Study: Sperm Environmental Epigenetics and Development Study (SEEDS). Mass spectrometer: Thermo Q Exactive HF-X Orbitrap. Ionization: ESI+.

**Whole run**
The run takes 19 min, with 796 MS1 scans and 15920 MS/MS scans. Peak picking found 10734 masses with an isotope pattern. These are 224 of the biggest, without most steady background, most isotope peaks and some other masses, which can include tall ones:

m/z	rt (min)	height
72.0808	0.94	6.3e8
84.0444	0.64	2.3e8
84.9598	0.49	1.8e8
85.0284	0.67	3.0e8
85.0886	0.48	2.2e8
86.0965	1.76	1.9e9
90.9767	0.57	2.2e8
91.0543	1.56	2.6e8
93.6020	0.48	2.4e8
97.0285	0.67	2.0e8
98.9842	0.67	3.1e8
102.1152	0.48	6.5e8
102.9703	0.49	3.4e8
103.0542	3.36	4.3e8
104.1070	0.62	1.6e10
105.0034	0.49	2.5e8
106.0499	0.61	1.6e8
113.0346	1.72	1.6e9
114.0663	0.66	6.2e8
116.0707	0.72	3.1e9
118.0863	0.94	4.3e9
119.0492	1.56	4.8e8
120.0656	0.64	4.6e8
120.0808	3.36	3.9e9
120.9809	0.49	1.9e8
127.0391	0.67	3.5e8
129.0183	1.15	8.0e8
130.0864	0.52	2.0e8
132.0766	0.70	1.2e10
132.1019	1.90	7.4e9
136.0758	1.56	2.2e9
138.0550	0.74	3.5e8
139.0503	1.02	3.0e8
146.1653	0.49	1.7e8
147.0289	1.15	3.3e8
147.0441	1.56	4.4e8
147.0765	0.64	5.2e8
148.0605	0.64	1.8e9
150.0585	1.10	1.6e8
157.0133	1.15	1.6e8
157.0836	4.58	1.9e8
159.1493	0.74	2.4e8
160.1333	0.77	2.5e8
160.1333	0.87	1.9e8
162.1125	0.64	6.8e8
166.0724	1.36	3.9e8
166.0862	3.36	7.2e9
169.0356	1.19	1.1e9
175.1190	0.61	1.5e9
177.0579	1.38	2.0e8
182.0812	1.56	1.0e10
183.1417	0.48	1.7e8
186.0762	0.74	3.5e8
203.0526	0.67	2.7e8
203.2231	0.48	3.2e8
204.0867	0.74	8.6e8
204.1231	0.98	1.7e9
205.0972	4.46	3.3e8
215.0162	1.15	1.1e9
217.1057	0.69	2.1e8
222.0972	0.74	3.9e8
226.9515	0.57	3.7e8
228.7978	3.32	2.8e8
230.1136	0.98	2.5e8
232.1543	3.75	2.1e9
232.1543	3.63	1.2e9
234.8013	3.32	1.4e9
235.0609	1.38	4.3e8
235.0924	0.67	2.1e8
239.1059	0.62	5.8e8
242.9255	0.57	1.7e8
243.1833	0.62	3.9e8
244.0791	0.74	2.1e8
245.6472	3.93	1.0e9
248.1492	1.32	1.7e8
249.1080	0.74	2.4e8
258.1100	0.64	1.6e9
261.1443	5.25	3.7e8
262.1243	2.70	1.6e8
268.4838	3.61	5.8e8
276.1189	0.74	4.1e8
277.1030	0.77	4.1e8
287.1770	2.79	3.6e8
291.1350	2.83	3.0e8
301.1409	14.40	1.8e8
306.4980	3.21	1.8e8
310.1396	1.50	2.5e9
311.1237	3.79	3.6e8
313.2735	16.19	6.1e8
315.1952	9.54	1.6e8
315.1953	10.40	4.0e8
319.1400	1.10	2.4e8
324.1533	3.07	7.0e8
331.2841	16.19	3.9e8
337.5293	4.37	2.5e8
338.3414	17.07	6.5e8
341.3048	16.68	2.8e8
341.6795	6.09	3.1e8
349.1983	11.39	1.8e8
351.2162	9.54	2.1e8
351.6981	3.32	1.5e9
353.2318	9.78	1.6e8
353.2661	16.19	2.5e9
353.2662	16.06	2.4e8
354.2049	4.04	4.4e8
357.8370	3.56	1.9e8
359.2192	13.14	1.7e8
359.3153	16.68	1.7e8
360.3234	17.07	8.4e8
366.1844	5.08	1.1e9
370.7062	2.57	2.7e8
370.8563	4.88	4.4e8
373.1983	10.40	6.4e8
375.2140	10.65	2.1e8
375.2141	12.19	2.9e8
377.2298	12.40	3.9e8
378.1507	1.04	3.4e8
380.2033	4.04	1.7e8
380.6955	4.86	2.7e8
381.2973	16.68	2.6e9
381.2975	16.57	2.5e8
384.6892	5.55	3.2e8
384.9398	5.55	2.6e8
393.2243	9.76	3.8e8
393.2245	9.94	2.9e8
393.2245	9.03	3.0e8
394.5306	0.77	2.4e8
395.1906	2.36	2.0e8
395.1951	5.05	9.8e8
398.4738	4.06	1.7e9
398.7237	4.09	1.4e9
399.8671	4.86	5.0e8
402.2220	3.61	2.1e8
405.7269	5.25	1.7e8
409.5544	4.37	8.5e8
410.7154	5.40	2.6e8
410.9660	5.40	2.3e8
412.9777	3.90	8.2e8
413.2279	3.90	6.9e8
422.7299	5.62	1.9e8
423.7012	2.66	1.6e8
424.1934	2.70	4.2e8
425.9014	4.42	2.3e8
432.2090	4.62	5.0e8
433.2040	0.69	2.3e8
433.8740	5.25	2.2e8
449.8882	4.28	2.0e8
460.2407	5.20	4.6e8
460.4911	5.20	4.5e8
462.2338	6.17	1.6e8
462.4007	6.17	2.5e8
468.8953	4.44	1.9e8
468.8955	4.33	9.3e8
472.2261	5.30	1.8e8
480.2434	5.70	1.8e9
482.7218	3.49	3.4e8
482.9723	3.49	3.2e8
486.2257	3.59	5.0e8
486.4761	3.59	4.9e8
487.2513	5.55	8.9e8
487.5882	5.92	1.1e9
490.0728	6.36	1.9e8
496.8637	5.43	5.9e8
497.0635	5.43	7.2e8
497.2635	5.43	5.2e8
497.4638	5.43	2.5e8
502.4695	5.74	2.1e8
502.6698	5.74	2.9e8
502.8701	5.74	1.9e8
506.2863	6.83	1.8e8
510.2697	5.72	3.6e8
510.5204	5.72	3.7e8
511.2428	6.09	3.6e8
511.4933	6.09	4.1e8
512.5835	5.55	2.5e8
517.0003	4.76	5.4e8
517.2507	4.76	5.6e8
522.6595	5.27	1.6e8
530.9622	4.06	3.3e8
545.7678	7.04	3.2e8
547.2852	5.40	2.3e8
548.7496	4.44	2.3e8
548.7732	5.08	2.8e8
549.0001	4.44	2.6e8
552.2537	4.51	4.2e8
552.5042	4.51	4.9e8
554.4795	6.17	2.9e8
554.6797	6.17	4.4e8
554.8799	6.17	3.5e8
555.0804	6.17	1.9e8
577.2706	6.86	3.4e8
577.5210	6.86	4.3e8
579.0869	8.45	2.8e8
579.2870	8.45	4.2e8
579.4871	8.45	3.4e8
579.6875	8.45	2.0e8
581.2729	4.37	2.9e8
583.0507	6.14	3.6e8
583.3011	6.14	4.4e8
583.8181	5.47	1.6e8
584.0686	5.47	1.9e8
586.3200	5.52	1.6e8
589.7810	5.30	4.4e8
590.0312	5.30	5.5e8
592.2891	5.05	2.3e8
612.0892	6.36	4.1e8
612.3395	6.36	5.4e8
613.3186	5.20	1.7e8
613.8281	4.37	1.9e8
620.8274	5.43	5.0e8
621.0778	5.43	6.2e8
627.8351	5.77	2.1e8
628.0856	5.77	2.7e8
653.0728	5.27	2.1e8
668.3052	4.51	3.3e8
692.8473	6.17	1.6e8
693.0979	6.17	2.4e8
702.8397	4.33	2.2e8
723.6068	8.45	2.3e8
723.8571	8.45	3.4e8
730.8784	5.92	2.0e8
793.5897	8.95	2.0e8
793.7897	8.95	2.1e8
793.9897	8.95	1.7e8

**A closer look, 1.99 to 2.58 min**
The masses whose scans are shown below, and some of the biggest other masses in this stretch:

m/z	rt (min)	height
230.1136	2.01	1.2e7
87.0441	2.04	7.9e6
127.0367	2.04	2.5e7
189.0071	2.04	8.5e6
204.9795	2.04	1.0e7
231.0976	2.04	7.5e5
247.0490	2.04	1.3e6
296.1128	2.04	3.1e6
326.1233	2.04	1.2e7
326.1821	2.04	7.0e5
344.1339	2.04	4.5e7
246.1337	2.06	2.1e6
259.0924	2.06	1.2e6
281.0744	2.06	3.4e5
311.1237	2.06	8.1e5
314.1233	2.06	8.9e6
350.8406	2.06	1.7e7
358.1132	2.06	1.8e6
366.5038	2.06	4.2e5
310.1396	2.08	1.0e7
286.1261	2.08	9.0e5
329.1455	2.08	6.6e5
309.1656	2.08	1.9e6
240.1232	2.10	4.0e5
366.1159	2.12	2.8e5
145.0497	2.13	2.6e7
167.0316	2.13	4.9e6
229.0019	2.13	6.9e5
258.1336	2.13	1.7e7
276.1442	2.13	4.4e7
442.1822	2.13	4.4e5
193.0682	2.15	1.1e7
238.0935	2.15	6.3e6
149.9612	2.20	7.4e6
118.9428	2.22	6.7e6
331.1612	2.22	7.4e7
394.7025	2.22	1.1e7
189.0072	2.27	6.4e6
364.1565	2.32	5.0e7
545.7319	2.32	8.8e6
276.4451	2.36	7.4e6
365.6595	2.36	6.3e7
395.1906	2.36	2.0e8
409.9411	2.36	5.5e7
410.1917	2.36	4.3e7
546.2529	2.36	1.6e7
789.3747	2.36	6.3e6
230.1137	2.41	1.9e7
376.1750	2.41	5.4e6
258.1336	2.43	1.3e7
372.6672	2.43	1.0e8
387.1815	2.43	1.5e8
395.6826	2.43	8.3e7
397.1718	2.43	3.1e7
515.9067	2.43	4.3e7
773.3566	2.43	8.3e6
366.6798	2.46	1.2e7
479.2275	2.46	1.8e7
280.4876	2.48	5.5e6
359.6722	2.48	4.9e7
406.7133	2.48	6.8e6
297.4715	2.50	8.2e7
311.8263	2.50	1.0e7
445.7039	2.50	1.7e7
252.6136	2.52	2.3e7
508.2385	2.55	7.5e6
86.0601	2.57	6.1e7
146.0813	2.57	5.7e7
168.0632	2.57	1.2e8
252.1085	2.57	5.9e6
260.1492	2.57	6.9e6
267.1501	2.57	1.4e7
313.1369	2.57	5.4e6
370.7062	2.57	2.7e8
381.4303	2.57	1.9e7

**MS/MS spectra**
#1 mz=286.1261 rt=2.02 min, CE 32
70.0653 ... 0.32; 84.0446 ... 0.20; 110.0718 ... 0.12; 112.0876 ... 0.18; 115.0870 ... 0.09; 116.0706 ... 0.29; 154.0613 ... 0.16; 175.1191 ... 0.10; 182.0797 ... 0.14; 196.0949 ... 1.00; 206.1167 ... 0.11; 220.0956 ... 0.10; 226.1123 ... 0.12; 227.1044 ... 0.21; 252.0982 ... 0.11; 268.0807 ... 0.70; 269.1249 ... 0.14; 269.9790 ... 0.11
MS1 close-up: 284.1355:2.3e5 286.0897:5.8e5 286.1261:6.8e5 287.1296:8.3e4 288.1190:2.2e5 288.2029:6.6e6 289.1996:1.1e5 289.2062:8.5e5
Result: Likely formula C11H21NO6 ([M+Na]+, ion C11H21NNaO6+). Class: Carboxylic acids and derivatives. This ion alone may not settle the call.
Fragment ions: 196.0949 C8H15NNaO3+ loss of C3H6O3; 182.0797 C7H13NNaO3+ loss of C4H8O3; 116.0706 C5H10NO2+ loss of C6H11NaO4; 84.0446 C4H6NO+; 70.0653 C4H8N+

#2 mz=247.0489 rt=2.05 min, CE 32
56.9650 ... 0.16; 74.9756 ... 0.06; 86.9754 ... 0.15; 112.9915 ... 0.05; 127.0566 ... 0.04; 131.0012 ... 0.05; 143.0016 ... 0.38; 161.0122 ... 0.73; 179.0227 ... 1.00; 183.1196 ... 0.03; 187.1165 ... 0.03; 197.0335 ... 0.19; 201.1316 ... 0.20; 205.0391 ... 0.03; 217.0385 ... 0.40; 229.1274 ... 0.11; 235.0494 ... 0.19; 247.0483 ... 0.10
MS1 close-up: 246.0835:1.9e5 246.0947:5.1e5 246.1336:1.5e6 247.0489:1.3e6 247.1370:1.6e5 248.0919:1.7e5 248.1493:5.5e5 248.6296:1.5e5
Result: Likely metal adduct ion.

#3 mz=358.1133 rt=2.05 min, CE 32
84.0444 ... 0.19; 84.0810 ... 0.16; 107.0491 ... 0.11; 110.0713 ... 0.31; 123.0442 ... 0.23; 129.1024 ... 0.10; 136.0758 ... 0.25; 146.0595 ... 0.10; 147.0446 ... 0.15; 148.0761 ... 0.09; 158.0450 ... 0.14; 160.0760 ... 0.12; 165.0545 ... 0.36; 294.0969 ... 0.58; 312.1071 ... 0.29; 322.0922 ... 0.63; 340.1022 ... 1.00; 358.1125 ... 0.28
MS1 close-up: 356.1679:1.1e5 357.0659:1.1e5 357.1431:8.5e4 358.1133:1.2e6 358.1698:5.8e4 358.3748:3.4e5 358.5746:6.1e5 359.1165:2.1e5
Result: Likely formula C15H19NO9 ([M+H]+, ion C15H20NO9+).
Fragment ions: 358.1125 precursor; 340.1022 C15H18NO8+ loss of H2O; 322.0922 C15H16NO7+ loss of 2 H2O; 312.1071 C14H18NO7+ loss of CH2O2; 294.0969 C14H16NO6+ loss of CH2O2 + H2O; 165.0545 C9H9O3+ loss of C6H11NO6; 160.0760 C10H10NO+ loss of C5H10O8; 158.0450 C6H8NO4+; 148.0761 C9H10NO+; 147.0446 C9H7O2+; 146.0595 C9H8NO+; 136.0758 C8H10NO+; 123.0442 C7H7O2+; 107.0491 C7H7O+; 84.0810 C5H10N+; 84.0444 C4H6NO+

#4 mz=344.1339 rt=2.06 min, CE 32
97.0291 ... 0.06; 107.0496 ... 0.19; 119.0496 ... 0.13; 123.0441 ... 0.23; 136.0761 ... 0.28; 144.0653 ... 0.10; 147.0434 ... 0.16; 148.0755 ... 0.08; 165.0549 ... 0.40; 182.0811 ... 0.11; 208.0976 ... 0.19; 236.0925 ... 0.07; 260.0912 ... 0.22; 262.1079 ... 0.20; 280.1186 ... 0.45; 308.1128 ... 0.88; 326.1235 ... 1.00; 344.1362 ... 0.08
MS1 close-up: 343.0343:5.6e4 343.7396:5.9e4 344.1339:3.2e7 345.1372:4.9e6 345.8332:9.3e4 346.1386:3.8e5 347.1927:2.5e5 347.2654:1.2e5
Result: Likely formula C15H21NO8 ([M+H]+, ion C15H22NO8+). Class: Carboxylic acids and derivatives.
Candidates for C15H21NO8 [M+H]+, with the chance of each: N-(1-deoxy-fructopyranos-1-yl)-tyrosine betaine, O=C(O)C(Cc1ccc(O)cc1)NCC1(O)OCC(O)C(O)C1O 0.18; N-Fructosyl tyrosine, O=C(O)C(Cc1ccc(O)cc1)NCC1(O)OC(CO)C(O)C1O 0.17; O=C(O)C(Cc1ccc(O)cc1)NCC(=O)C(O)C(O)C(O)CO 0.03; something else 0.62
Fragment ions: 344.1362 precursor; 326.1235 C15H20NO7+ loss of H2O; 308.1128 C15H18NO6+ loss of 2 H2O; 280.1186 C14H18NO5+ loss of CH2O2 + H2O; 262.1079 C14H16NO4+; 260.0912 C14H14NO4+; 236.0925 C12H14NO4+ loss of C3H8O4; 208.0976 C11H14NO3+ loss of C4H8O5; 182.0811 C9H12NO3+ loss of C6H10O5; 165.0549 C9H9O3+ loss of C6H13NO5; 148.0755 C9H10NO+ loss of C6H12O7; 147.0434 C9H7O2+ loss of C6H15NO6; 144.0653 C6H10NO3+; 136.0761 C8H10NO+; 123.0441 C7H7O2+; 119.0496 C8H7O+; 107.0496 C7H7O+; 97.0291 C5H5O2+

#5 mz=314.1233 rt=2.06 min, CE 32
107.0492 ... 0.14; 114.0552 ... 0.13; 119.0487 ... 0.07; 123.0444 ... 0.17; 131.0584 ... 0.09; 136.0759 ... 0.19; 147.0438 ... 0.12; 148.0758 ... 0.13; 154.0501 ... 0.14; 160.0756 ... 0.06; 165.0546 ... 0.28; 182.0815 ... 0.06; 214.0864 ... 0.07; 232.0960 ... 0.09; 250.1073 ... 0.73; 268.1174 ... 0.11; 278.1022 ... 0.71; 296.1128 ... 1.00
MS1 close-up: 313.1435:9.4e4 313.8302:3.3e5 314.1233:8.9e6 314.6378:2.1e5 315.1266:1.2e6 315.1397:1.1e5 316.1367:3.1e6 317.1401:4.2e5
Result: Likely formula C14H19NO7 ([M+H]+, ion C14H20NO7+). Class: Carboxylic acids and derivatives.
Candidates for C14H19NO7 [M+H]+, with the chance of each: O=C(O)C(Cc1ccc(O)cc1)NCC1(O)OCC(O)C1O (in silico) 0.13; O=C(O)C(Cc1ccc(O)cc1)NCC(=O)C(O)C(O)CO (in silico) 0.06; something else 0.81
Fragment ions: 296.1128 C14H18NO6+ loss of H2O; 278.1022 C14H16NO5+ loss of 2 H2O; 268.1174 C13H18NO5+ loss of CH2O2; 250.1073 C13H16NO4+ loss of CH2O2 + H2O; 214.0864 C13H12NO2+; 182.0815 C9H12NO3+ loss of C5H8O4; 165.0546 C9H9O3+ loss of C5H11NO4; 160.0756 C10H10NO+ loss of C4H10O6; 154.0501 C7H8NO3+ loss of C7H12O4; 148.0758 C9H10NO+ loss of C5H10O6; 147.0438 C9H7O2+ loss of C5H13NO5; 136.0759 C8H10NO+ loss of C6H10O6; 123.0444 C7H7O2+ loss of C7H13NO5; 119.0487 C8H7O+ loss of C6H13NO6; 114.0552 C5H8NO2+; 107.0492 C7H7O+

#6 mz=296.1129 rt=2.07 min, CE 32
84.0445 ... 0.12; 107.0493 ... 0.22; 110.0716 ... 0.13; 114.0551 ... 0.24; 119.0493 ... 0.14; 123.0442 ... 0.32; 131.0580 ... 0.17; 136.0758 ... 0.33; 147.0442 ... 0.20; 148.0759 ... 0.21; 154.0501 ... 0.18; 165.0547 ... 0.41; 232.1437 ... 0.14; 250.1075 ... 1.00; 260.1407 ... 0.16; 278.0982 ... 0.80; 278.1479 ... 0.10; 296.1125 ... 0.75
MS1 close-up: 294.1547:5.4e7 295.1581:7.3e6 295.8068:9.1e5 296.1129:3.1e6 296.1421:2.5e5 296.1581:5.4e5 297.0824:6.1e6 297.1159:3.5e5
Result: Elutes with scan 5, and the two masses fit one molecule, C14H19NO7, as [M+H]+ there and [M+H-H2O]+ here. The ion is then C14H18NO6+.
Fragment ions: 296.1125 precursor; 250.1075 C13H16NO4+ loss of CH2O2; 165.0547 C9H9O3+ loss of C5H9NO3; 154.0501 C7H8NO3+ loss of C7H10O3; 148.0759 C9H10NO+ loss of C5H8O5; 147.0442 C9H7O2+ loss of C5H11NO4; 136.0758 C8H10NO+ loss of C6H8O5; 123.0442 C7H7O2+ loss of C7H11NO4; 119.0493 C8H7O+ loss of C6H11NO5; 114.0551 C5H8NO2+ loss of C9H10O4; 107.0493 C7H7O+ loss of C7H11NO5; 84.0445 C4H6NO+

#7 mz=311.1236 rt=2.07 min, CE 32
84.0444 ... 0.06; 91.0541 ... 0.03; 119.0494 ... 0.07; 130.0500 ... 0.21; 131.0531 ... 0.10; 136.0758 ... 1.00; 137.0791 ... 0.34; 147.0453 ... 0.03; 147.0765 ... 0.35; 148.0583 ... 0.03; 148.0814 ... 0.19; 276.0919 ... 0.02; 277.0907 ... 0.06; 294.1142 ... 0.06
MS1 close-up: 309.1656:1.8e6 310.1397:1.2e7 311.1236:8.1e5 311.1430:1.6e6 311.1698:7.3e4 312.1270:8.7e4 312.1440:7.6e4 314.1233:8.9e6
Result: Tentatively tyrosylglutamic acid, NC(Cc1ccc(O)cc1)C(=O)NC(CCC(=O)O)C(=O)O or a related isomer (C14H18N2O6, [M+H]+). Class: Carboxylic acids and derivatives. The spectrum may be mixed.
Candidates for C14H18N2O6 [M+H]+, with the chance of each: tyrosylglutamic acid, NC(Cc1ccc(O)cc1)C(=O)NC(CCC(=O)O)C(=O)O 0.34; Glutamyltyrosine, NC(CCC(=O)NC(Cc1ccc(O)cc1)C(=O)O)C(=O)O 0.03; something else 0.63
Fragment ions: 147.0765 C5H11N2O3+ loss of C9H8O3; 136.0758 C8H10NO+ loss of C6H9NO5; 130.0500 C5H8NO3+ loss of C9H11NO3; 119.0494 C8H7O+ loss of C6H12N2O5; 84.0444 C4H6NO+

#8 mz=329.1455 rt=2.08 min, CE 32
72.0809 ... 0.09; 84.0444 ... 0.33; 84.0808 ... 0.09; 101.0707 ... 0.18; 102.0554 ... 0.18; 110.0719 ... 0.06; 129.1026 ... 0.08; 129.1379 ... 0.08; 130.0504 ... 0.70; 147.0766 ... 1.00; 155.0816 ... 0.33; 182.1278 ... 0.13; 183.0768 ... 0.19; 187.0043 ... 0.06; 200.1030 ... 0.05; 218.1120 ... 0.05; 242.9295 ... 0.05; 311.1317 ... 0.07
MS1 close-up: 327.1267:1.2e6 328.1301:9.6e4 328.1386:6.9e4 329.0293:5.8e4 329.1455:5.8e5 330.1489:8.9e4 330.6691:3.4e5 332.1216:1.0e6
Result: Ion formula C13H21N4O6+; adduct and structure open.
Candidates, with the chance of each: CC(NC(=O)C1CCC(=O)N1)C(=O)NC(CCC(N)=O)C(=O)O as [M+H]+ (in silico) 0.08; Glu-Ala-Gln, CC(NC(=O)C(N)CCC(=O)O)C(=O)NC(CCC(N)=O)C(=O)O as [M+H-H2O]+ 0.07; something else 0.85
Fragment ions: 200.1030 C8H14N3O3+ loss of C5H7NO3; 183.0768 C8H11N2O3+ loss of C5H10N2O3; 155.0816 C7H11N2O2+ loss of C6H10N2O4; 147.0766 C5H11N2O3+ loss of C8H10N2O3; 130.0504 C5H8NO3+ loss of C8H13N3O3; 129.1379 C7H17N2+; 129.1026 C6H13N2O+; 110.0719 C5H8N3+; 102.0554 C4H8NO2+; 101.0707 C4H9N2O+; 84.0808 C5H10N+; 84.0444 C4H6NO+; 72.0809 C4H10N+

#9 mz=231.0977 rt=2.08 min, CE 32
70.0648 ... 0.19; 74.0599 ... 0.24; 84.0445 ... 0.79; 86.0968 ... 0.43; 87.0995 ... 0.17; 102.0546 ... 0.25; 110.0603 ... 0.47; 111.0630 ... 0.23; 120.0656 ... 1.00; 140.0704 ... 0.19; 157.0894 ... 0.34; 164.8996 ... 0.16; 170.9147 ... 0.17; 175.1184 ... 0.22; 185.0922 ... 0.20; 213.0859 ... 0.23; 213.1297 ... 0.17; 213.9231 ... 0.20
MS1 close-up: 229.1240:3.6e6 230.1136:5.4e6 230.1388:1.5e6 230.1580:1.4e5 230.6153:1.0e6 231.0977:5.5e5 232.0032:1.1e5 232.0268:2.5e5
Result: Tentative composition C9H15N2O5+. May be an in-source fragment. The spectrum may be mixed.
Fragment ions: 185.0922 C8H13N2O3+ loss of CH2O2; 140.0704 C7H10NO2+ loss of C2H5NO3; 120.0656 C4H10NO3+ loss of C5H5NO2; 110.0603 C6H8NO+ loss of C3H7NO4; 102.0546 C4H8NO2+ loss of C5H7NO3; 86.0968 C5H12N+ loss of C4H3NO5; 84.0445 C4H6NO+ loss of C5H9NO4; 74.0599 C3H8NO+ loss of C6H7NO4; 70.0648 C4H8N+ loss of C5H7NO5

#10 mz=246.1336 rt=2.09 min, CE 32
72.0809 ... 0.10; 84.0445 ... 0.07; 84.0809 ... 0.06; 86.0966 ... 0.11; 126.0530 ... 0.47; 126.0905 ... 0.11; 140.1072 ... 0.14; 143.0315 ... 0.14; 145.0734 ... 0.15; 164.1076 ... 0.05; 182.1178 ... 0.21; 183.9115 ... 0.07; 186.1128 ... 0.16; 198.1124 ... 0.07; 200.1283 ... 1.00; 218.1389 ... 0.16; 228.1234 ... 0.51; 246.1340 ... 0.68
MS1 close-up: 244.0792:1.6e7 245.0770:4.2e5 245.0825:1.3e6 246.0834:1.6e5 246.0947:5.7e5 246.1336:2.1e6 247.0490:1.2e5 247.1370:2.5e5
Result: Ion formula C11H20NO5+; adduct and structure open. Class: Carboxylic acids and derivatives.
Fragment ions: 246.1340 precursor; 228.1234 C11H18NO4+ loss of H2O; 218.1389 C10H20NO4+ loss of CO; 200.1283 C10H18NO3+ loss of CH2O2; 198.1124 C10H16NO3+ loss of CH4O2; 186.1128 C9H16NO3+ loss of C2H4O2; 182.1178 C10H16NO2+ loss of CH2O2 + H2O; 164.1076 C10H14NO+; 140.1072 C8H14NO+ loss of C3H6O4; 126.0905 C7H12NO+ loss of C4H8O4; 86.0966 C5H12N+ loss of C6H8O5; 84.0809 C5H10N+ loss of C6H10O5; 84.0445 C4H6NO+ loss of C7H14O4; 72.0809 C4H10N+ loss of C7H10O5

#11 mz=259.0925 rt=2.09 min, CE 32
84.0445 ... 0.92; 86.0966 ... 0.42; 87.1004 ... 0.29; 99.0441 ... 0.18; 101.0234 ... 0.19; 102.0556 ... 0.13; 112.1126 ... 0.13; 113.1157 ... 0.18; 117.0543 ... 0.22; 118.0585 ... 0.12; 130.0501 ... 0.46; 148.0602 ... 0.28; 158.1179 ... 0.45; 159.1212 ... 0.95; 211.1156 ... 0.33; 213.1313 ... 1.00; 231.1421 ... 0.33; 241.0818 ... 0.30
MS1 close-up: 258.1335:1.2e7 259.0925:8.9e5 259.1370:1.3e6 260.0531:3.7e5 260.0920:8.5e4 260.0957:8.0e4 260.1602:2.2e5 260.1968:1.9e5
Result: Tentative composition C10H15N2O6+. The call may need more than this one scan. The spectrum may be mixed.

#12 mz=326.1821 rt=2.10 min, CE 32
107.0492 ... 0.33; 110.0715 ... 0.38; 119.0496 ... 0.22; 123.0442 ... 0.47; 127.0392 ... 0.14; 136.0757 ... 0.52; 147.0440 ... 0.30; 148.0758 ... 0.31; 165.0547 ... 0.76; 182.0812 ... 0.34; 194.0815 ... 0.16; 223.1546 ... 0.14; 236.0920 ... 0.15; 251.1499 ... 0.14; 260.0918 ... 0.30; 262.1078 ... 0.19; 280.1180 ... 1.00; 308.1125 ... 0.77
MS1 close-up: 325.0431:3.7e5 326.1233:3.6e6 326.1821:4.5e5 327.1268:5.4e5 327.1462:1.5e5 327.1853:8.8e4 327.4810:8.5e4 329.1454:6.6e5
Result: Ion formula C14H24N5O4+; adduct and structure open. Class: Polypeptides. A better scan would help confirm this. The spectrum may be mixed.
Fragment ions: 251.1499 C12H19N4O2+ loss of C2H5NO2; 236.0920 C12H14NO4+ loss of C2H10N4; 223.1546 C11H19N4O+ loss of C3H5NO3; 194.0815 C10H12NO3+ loss of C4H12N4O; 182.0812 C9H12NO3+ loss of C5H12N4O; 165.0547 C9H9O3+ loss of C5H15N5O; 148.0758 C9H10NO+ loss of C5H14N4O3; 147.0440 C9H7O2+ loss of C5H17N5O2; 136.0757 C8H10NO+ loss of C6H14N4O3; 127.0392 C6H7O3+ loss of C8H17N5O; 123.0442 C7H7O2+; 119.0496 C8H7O+; 110.0715 C5H8N3+; 107.0492 C7H7O+

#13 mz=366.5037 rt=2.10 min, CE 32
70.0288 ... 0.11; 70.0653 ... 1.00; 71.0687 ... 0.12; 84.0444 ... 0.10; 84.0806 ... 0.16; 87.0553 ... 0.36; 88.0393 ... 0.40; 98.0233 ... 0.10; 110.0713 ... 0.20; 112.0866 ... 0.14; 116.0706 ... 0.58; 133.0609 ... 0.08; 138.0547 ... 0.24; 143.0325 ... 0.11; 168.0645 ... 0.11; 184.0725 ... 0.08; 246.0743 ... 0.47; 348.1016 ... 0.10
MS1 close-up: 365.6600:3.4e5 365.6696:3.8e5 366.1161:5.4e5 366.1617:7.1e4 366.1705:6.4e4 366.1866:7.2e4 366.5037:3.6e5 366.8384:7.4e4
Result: Fragments with one fitting formula: 138.0547 C7H8NO2+, 116.0706 C5H10NO2+, 112.0866 C5H10N3+, 110.0713 C5H8N3+, 98.0233 C4H4NO2+, 88.0393 C3H6NO2+, 87.0553 C3H7N2O+, 84.0806 C5H10N+, 84.0444 C4H6NO+, 70.0653 C4H8N+, 70.0288 C3H4NO+. Possible markers: 110.0713 (histidine immonium), 84.0806 (lysine or pipecolate immonium), 70.0653 (proline immonium). No confident formula. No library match. The spectrum may be mixed.

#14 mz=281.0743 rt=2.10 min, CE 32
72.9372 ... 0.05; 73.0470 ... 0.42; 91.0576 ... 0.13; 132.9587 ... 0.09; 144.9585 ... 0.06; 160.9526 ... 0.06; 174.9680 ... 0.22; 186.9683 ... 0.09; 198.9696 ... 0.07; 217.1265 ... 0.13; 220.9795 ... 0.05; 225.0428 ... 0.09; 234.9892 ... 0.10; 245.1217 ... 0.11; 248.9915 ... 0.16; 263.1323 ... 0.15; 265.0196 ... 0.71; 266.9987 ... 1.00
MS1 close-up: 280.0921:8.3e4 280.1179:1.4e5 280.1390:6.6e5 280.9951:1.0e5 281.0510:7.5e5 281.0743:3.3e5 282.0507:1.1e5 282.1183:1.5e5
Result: Likely siloxane background ion. The spectrum may be mixed.

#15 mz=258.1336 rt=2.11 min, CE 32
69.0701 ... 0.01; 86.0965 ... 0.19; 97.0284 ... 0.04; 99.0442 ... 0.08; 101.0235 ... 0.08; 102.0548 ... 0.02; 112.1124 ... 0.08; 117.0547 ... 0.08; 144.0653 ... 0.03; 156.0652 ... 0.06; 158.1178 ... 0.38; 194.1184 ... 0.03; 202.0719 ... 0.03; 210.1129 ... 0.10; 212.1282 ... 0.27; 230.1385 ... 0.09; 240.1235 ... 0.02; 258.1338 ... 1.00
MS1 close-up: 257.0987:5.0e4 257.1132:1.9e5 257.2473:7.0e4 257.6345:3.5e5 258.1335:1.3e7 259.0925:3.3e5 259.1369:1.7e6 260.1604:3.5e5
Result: Ion formula C12H20NO5+; adduct and structure open.
Fragment ions: 258.1338 precursor; 240.1235 C12H18NO4+ loss of H2O; 230.1385 C11H20NO4+ loss of CO; 212.1282 C11H18NO3+ loss of CH2O2; 210.1129 C11H16NO3+ loss of CH4O2; 202.0719 C8H12NO5+ loss of C4H8; 194.1184 C11H16NO2+ loss of CH2O2 + H2O; 158.1178 C8H16NO2+ loss of C4H4O3; 156.0652 C7H10NO3+ loss of C5H10O2; 144.0653 C6H10NO3+ loss of C6H10O2; 117.0547 C5H9O3+ loss of C7H11NO2; 112.1124 C7H14N+ loss of C5H6O5; 102.0548 C4H8NO2+ loss of C8H12O3; 101.0235 C4H5O3+ loss of C8H15NO2; 99.0442 C5H7O2+ loss of C7H13NO3; 97.0284 C5H5O2+ loss of C7H15NO3; 86.0965 C5H12N+ loss of C7H8O5

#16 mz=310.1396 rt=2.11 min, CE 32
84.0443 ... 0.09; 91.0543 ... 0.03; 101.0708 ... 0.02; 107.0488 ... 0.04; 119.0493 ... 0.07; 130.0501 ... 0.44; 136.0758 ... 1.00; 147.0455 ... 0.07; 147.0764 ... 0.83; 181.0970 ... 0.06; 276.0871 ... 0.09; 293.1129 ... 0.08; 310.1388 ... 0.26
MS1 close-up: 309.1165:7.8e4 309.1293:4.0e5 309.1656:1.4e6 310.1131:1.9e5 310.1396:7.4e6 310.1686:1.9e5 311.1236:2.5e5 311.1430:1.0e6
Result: [M+H]+ of C14H19N3O5; probably tyrosylglutamine, NC(=O)CCC(NC(=O)C(N)Cc1ccc(O)cc1)C(=O)O or a near isomer. Class: Carboxylic acids and derivatives.
Fragment ions: 310.1388 precursor; 293.1129 C14H17N2O5+ loss of NH3; 181.0970 C9H13N2O2+ loss of C5H7NO3; 147.0764 C5H11N2O3+ loss of C9H9NO2; 136.0758 C8H10NO+ loss of C6H10N2O4; 130.0501 C5H8NO3+ loss of C9H12N2O2; 119.0493 C8H7O+ loss of C6H13N3O4; 84.0443 C4H6NO+

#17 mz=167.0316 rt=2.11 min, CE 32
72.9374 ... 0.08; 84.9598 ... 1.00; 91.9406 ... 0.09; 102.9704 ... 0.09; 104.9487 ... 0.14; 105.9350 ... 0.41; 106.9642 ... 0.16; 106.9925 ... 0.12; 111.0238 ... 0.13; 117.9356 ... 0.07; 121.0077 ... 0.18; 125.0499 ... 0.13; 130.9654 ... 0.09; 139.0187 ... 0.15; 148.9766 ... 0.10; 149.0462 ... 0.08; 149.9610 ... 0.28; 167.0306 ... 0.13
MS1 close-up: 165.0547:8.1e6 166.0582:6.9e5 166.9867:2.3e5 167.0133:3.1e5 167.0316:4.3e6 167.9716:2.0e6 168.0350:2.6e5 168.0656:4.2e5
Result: Likely inorganic or metal-containing ion.

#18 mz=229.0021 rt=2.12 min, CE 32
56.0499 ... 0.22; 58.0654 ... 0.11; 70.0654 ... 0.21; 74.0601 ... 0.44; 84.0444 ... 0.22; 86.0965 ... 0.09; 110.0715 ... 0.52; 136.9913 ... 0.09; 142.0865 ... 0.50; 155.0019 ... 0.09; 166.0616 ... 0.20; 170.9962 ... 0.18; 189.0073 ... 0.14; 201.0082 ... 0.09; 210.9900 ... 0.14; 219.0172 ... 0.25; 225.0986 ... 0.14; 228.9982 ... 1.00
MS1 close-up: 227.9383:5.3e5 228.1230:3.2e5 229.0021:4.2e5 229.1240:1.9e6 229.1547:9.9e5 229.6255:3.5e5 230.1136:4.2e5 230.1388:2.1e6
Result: No confident formula. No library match. The spectrum may be mixed.

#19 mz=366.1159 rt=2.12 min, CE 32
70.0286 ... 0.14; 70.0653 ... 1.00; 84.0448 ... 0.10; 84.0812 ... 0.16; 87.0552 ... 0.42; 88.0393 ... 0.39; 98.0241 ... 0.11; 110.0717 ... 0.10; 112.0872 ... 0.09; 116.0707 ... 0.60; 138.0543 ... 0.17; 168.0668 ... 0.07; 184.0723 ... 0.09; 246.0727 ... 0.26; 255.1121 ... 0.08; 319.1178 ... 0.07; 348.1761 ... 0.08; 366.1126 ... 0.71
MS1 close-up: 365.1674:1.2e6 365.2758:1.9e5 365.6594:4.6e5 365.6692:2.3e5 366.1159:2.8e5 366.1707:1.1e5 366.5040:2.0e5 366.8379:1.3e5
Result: Fragments with one fitting formula: 116.0707 C5H10NO2+, 112.0872 C5H10N3+, 110.0717 C5H8N3+, 98.0241 C4H4NO2+, 88.0393 C3H6NO2+, 87.0552 C3H7N2O+, 84.0812 C5H10N+, 84.0448 C4H6NO+, 70.0653 C4H8N+, 70.0286 C3H4NO+. Possible markers: 84.0812 (lysine or pipecolate immonium), 70.0653 (proline immonium). No confident formula. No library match. The spectrum may be mixed.

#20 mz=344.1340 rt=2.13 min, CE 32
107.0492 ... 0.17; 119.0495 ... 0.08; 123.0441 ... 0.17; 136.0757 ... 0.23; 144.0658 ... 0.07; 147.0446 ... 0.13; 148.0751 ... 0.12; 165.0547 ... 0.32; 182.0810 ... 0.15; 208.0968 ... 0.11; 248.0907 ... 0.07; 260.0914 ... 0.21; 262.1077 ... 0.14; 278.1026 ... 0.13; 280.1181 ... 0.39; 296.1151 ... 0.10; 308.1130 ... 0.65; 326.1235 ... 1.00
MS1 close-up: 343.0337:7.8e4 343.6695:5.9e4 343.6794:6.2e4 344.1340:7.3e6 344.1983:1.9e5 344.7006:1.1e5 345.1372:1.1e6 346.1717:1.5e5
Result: Likely formula C15H21NO8 ([M+H]+, ion C15H22NO8+). Class: Carboxylic acids and derivatives.
Candidates for C15H21NO8 [M+H]+, with the chance of each: N-(1-deoxy-fructopyranos-1-yl)-tyrosine betaine, O=C(O)C(Cc1ccc(O)cc1)NCC1(O)OCC(O)C(O)C1O 0.18; N-Fructosyl tyrosine, O=C(O)C(Cc1ccc(O)cc1)NCC1(O)OC(CO)C(O)C1O 0.17; O=C(O)C(Cc1ccc(O)cc1)NCC(=O)C(O)C(O)C(O)CO 0.03; something else 0.62
Fragment ions: 326.1235 C15H20NO7+ loss of H2O; 308.1130 C15H18NO6+ loss of 2 H2O; 280.1181 C14H18NO5+ loss of CH2O2 + H2O; 278.1026 C14H16NO5+; 262.1077 C14H16NO4+; 260.0914 C14H14NO4+; 208.0968 C11H14NO3+ loss of C4H8O5; 182.0810 C9H12NO3+ loss of C6H10O5; 165.0547 C9H9O3+ loss of C6H13NO5; 148.0751 C9H10NO+ loss of C6H12O7; 147.0446 C9H7O2+ loss of C6H15NO6; 144.0658 C6H10NO3+; 136.0757 C8H10NO+; 123.0441 C7H7O2+; 119.0495 C8H7O+; 107.0492 C7H7O+

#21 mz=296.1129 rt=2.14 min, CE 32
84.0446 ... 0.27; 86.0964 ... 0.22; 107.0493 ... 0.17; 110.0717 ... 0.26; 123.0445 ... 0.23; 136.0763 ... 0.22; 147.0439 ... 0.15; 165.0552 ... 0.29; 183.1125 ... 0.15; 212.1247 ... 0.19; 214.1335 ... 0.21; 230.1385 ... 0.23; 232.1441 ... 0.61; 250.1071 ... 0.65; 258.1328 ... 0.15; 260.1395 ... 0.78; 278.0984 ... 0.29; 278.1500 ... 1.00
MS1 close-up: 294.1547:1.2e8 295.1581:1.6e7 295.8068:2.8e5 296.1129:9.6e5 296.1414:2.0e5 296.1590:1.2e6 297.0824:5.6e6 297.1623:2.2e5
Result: Elutes with scan 5, and the two masses fit one molecule, C14H19NO7, as [M+H]+ there and [M+H-H2O]+ here. So this ion is probably C14H18NO6+.

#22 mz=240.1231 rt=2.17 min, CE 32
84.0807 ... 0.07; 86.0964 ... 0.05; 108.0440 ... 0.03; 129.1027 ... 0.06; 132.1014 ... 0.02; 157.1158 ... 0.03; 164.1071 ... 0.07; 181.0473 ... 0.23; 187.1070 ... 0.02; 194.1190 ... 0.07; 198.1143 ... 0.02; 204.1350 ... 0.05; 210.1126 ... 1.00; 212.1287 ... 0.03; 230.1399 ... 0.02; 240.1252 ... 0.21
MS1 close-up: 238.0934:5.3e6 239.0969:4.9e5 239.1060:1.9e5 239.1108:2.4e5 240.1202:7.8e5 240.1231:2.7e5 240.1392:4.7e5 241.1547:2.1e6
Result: Tentative composition C12H18NO4+. The spectrum may be mixed.
Fragment ions: 240.1252 precursor; 210.1126 C11H16NO3+ loss of CH2O; 164.1071 C10H14NO+ loss of C2H4O3; 86.0964 C5H12N+ loss of C7H6O4; 84.0807 C5H10N+ loss of C7H8O4

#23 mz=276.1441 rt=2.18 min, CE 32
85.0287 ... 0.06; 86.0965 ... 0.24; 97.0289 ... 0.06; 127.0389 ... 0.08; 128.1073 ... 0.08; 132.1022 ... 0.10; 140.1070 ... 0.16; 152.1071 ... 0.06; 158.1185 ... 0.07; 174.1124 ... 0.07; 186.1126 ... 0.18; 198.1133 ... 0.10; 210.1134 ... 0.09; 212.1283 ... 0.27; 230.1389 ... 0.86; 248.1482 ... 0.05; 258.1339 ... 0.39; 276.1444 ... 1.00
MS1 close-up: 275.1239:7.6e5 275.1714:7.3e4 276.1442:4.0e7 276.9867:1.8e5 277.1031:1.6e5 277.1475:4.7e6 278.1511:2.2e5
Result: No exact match. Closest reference: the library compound, CC(C)CC(NC(C=O)C(O)C(O)C(O)CO)C(=O)O ([M+H]+ 294.1547), shifted by -18.0106 (-H2O). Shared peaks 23, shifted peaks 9. That gives C12H22NO6+. Most simply water lost: an anhydro form, or an in-source dehydration ion of the same compound, position undetermined. The link is tentative.
Fragment ions: 276.1444 precursor; 258.1339 C12H20NO5+ loss of H2O; 230.1389 C11H20NO4+ loss of CH2O2; 212.1283 C11H18NO3+ loss of CH2O2 + H2O; 210.1134 C11H16NO3+; 198.1133 C10H16NO3+ loss of C2H6O3; 186.1126 C9H16NO3+ loss of C3H6O3; 174.1124 C8H16NO3+ loss of C4H6O3; 158.1185 C8H16NO2+ loss of C4H6O4; 152.1071 C9H14NO+ loss of C3H8O5; 140.1070 C8H14NO+ loss of C4H8O5; 132.1022 C6H14NO2+ loss of C6H8O4; 128.1073 C7H14NO+ loss of C5H8O5; 127.0389 C6H7O3+ loss of C6H15NO3; 97.0289 C5H5O2+ loss of C7H17NO4; 86.0965 C5H12N+ loss of C7H10O6; 85.0287 C4H5O2+ loss of C8H17NO4

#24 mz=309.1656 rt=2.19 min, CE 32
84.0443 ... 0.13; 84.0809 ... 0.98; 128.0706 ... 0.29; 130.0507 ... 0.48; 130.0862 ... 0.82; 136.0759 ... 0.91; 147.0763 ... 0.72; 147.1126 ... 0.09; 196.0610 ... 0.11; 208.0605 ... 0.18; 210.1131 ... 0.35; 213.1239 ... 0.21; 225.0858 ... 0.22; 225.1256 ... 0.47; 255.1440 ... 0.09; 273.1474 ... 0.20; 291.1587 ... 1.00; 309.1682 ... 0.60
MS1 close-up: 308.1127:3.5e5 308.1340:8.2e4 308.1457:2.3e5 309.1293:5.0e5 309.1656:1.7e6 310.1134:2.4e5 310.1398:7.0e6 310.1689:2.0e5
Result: Fragments with one fitting formula: 147.1126 C6H15N2O2+, 147.0763 C5H11N2O3+, 130.0862 C6H12NO2+, 128.0706 C6H10NO2+, 84.0809 C5H10N+, 84.0443 C4H6NO+. Possible markers: 84.0809 (lysine or pipecolate immonium). No confident formula. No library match.

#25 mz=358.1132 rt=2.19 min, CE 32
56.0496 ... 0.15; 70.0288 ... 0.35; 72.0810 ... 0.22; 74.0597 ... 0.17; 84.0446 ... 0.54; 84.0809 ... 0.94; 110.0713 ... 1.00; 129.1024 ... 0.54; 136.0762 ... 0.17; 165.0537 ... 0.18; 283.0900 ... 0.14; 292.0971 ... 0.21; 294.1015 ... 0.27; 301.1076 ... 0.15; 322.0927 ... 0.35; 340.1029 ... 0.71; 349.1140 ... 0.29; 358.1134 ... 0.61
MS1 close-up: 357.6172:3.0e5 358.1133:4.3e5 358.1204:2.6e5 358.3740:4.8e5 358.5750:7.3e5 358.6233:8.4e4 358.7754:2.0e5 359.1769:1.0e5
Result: Likely formula C15H19NO9 ([M+H]+, ion C15H20NO9+). Class: Carboxylic acids and derivatives. A better scan would help confirm this. The spectrum may be mixed.
Candidates for C15H19NO9 [M+H]+, with the chance of each: O=C(O)C(Cc1ccc(O)cc1)NC(=O)C1OC(O)C(O)C(O)C1O (in silico) 0.15; something else 0.85
Fragment ions: 358.1134 precursor; 340.1029 C15H18NO8+ loss of H2O; 322.0927 C15H16NO7+ loss of 2 H2O; 136.0762 C8H10NO+; 84.0809 C5H10N+; 84.0446 C4H6NO+; 74.0597 C3H8NO+; 72.0810 C4H10N+; 70.0288 C3H4NO+; 56.0496 C3H6N+

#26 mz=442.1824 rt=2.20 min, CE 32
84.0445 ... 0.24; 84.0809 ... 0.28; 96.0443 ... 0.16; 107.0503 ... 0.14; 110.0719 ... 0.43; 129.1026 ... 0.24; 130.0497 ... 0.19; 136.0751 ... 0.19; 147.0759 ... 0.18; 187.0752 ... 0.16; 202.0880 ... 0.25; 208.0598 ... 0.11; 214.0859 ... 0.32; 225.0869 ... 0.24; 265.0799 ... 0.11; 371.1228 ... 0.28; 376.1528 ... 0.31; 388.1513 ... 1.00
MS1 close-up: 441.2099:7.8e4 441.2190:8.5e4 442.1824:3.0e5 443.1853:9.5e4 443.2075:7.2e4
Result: Losses from the precursor: 3 H2O to 388.1513. Fragments with one fitting formula: 130.0497 C5H8NO3+, 129.1026 C6H13N2O+, 96.0443 C5H6NO+, 84.0809 C5H10N+, 84.0445 C4H6NO+. Possible markers: 84.0809 (lysine or pipecolate immonium), 84.0445 (glutamate or glutamine fragment). No confident formula. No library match.

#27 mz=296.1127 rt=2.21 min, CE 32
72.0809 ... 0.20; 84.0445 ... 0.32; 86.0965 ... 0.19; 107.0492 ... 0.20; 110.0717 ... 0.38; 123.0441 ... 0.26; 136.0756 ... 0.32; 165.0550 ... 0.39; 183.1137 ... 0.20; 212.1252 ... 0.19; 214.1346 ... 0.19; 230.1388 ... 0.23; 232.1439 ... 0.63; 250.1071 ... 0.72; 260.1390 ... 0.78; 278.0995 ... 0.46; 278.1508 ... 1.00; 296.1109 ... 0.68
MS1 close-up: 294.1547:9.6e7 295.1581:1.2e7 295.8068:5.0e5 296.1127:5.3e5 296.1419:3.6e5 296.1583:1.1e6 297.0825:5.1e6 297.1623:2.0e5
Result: Appears at about the same time as scan 5, and the two masses fit one molecule, C14H19NO7, as [M+H]+ there and [M+H-H2O]+ here. Going by this scan only: Losses from the precursor: CH2O2 to 250.1071. Fragments with one fitting formula: 136.0756 C8H10NO+, 123.0441 C7H7O2+, 110.0717 C5H8N3+, 107.0492 C7H7O+, 86.0965 C5H12N+, 84.0445 C4H6NO+, 72.0809 C4H10N+. Possible markers: 136.0756 (tyrosine immonium), 110.0717 (histidine immonium), 86.0965 (leucine or isoleucine immonium). No confident formula. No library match. The spectrum may be mixed.

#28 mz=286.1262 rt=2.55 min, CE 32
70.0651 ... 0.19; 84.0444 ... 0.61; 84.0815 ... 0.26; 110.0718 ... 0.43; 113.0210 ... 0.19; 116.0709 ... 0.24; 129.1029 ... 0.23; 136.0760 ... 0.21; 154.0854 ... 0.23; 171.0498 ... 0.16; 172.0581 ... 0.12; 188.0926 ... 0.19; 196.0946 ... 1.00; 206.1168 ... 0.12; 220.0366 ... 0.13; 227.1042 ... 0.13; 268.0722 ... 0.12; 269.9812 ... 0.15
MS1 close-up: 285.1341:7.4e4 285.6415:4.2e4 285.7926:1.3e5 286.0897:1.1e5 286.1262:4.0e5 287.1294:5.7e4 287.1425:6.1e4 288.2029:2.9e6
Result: Fragments with one fitting formula: 136.0760 C8H10NO+, 129.1029 C6H13N2O+, 116.0709 C5H10NO2+, 84.0444 C4H6NO+, 70.0651 C4H8N+. Possible markers: 136.0760 (tyrosine immonium), 84.0444 (glutamate or glutamine fragment), 70.0651 (proline immonium). No confident formula. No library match.

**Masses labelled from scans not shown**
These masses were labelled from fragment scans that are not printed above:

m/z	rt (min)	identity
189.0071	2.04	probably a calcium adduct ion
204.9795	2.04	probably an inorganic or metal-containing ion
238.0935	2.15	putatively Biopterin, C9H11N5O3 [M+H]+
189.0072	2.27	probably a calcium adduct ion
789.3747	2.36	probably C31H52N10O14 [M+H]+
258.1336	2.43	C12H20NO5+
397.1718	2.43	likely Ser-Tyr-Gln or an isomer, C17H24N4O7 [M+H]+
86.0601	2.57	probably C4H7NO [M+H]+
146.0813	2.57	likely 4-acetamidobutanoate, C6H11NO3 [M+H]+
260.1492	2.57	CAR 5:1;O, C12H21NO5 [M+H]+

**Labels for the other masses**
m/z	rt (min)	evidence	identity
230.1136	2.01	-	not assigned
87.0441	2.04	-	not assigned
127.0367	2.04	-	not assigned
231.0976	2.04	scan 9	tentatively C9H15N2O5+ (the spectrum may be mixed)
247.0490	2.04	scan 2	probably a metal adduct ion
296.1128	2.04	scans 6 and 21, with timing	probably [M+H-H2O]+ of the molecule that gives 314.1233 (C14H19NO7)
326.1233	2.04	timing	probably [M+H-H2O]+ of the molecule that gives 344.1339 (C15H21NO8)
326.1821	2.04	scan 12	probably C14H24N5O4+ (the spectrum may be mixed)
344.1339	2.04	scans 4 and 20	probably C15H21NO8 [M+H]+
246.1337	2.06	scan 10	C11H20NO5+
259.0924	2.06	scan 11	tentatively C10H15N2O6+ (the spectrum may be mixed)
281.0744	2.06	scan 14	probably a siloxane background ion
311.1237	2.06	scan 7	tentatively tyrosylglutamic acid or an isomer, C14H18N2O6 [M+H]+ (the spectrum may be mixed)
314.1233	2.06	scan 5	probably C14H19NO7 [M+H]+
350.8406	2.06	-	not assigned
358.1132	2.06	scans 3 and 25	probably C15H19NO9 [M+H]+
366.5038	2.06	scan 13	not assigned
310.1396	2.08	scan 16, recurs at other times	likely tyrosylglutamine or an isomer, C14H19N3O5 [M+H]+ (perhaps background, or a peak's tail)
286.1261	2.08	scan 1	probably C11H21NO6 [M+Na]+
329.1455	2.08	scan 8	C13H21N4O6+
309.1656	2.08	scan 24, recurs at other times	not assigned (perhaps background, or a peak's tail)
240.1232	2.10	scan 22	tentatively C12H18NO4+ (the spectrum may be mixed)
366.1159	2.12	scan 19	not assigned
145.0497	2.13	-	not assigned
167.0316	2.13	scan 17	probably an inorganic or metal-containing ion
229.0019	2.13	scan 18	not assigned
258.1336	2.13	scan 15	C12H20NO5+
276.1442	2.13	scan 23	C12H22NO6+
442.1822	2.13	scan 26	not assigned
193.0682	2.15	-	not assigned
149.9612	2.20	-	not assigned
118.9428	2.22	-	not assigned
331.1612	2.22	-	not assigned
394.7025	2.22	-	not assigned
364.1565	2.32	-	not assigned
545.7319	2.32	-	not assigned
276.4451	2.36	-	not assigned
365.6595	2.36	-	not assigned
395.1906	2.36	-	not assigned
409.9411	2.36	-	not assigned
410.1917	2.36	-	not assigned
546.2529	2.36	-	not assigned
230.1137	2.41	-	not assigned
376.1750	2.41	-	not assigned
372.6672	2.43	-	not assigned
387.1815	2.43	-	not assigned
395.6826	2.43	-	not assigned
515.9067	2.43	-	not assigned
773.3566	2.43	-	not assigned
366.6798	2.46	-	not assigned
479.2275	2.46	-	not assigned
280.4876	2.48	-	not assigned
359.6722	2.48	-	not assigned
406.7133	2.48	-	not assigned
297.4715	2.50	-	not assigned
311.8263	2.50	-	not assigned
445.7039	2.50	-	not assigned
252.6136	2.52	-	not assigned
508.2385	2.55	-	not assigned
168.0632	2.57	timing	probably [M+Na]+ of the molecule that gives 146.0813 (likely 4-acetamidobutanoate)
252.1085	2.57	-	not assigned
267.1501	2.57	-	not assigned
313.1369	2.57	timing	probably [2M+Na]+ of the molecule that gives 146.0813 (likely 4-acetamidobutanoate)
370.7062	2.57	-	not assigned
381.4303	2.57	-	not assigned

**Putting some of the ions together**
- At 2.04 min, 2 masses probably come from one molecule, C15H21NO8: 344.1339 [M+H]+ and 326.1233 [M+H-H2O]+.
- At 2.06 min, 2 masses probably come from one molecule, C14H19NO7: 314.1233 [M+H]+ and 296.1128 [M+H-H2O]+.
- At 2.57 min, 3 masses probably come from one molecule, likely 4-acetamidobutanoate (C6H11NO3): 146.0813 [M+H]+, 168.0632 [M+Na]+ and 313.1369 [2M+Na]+.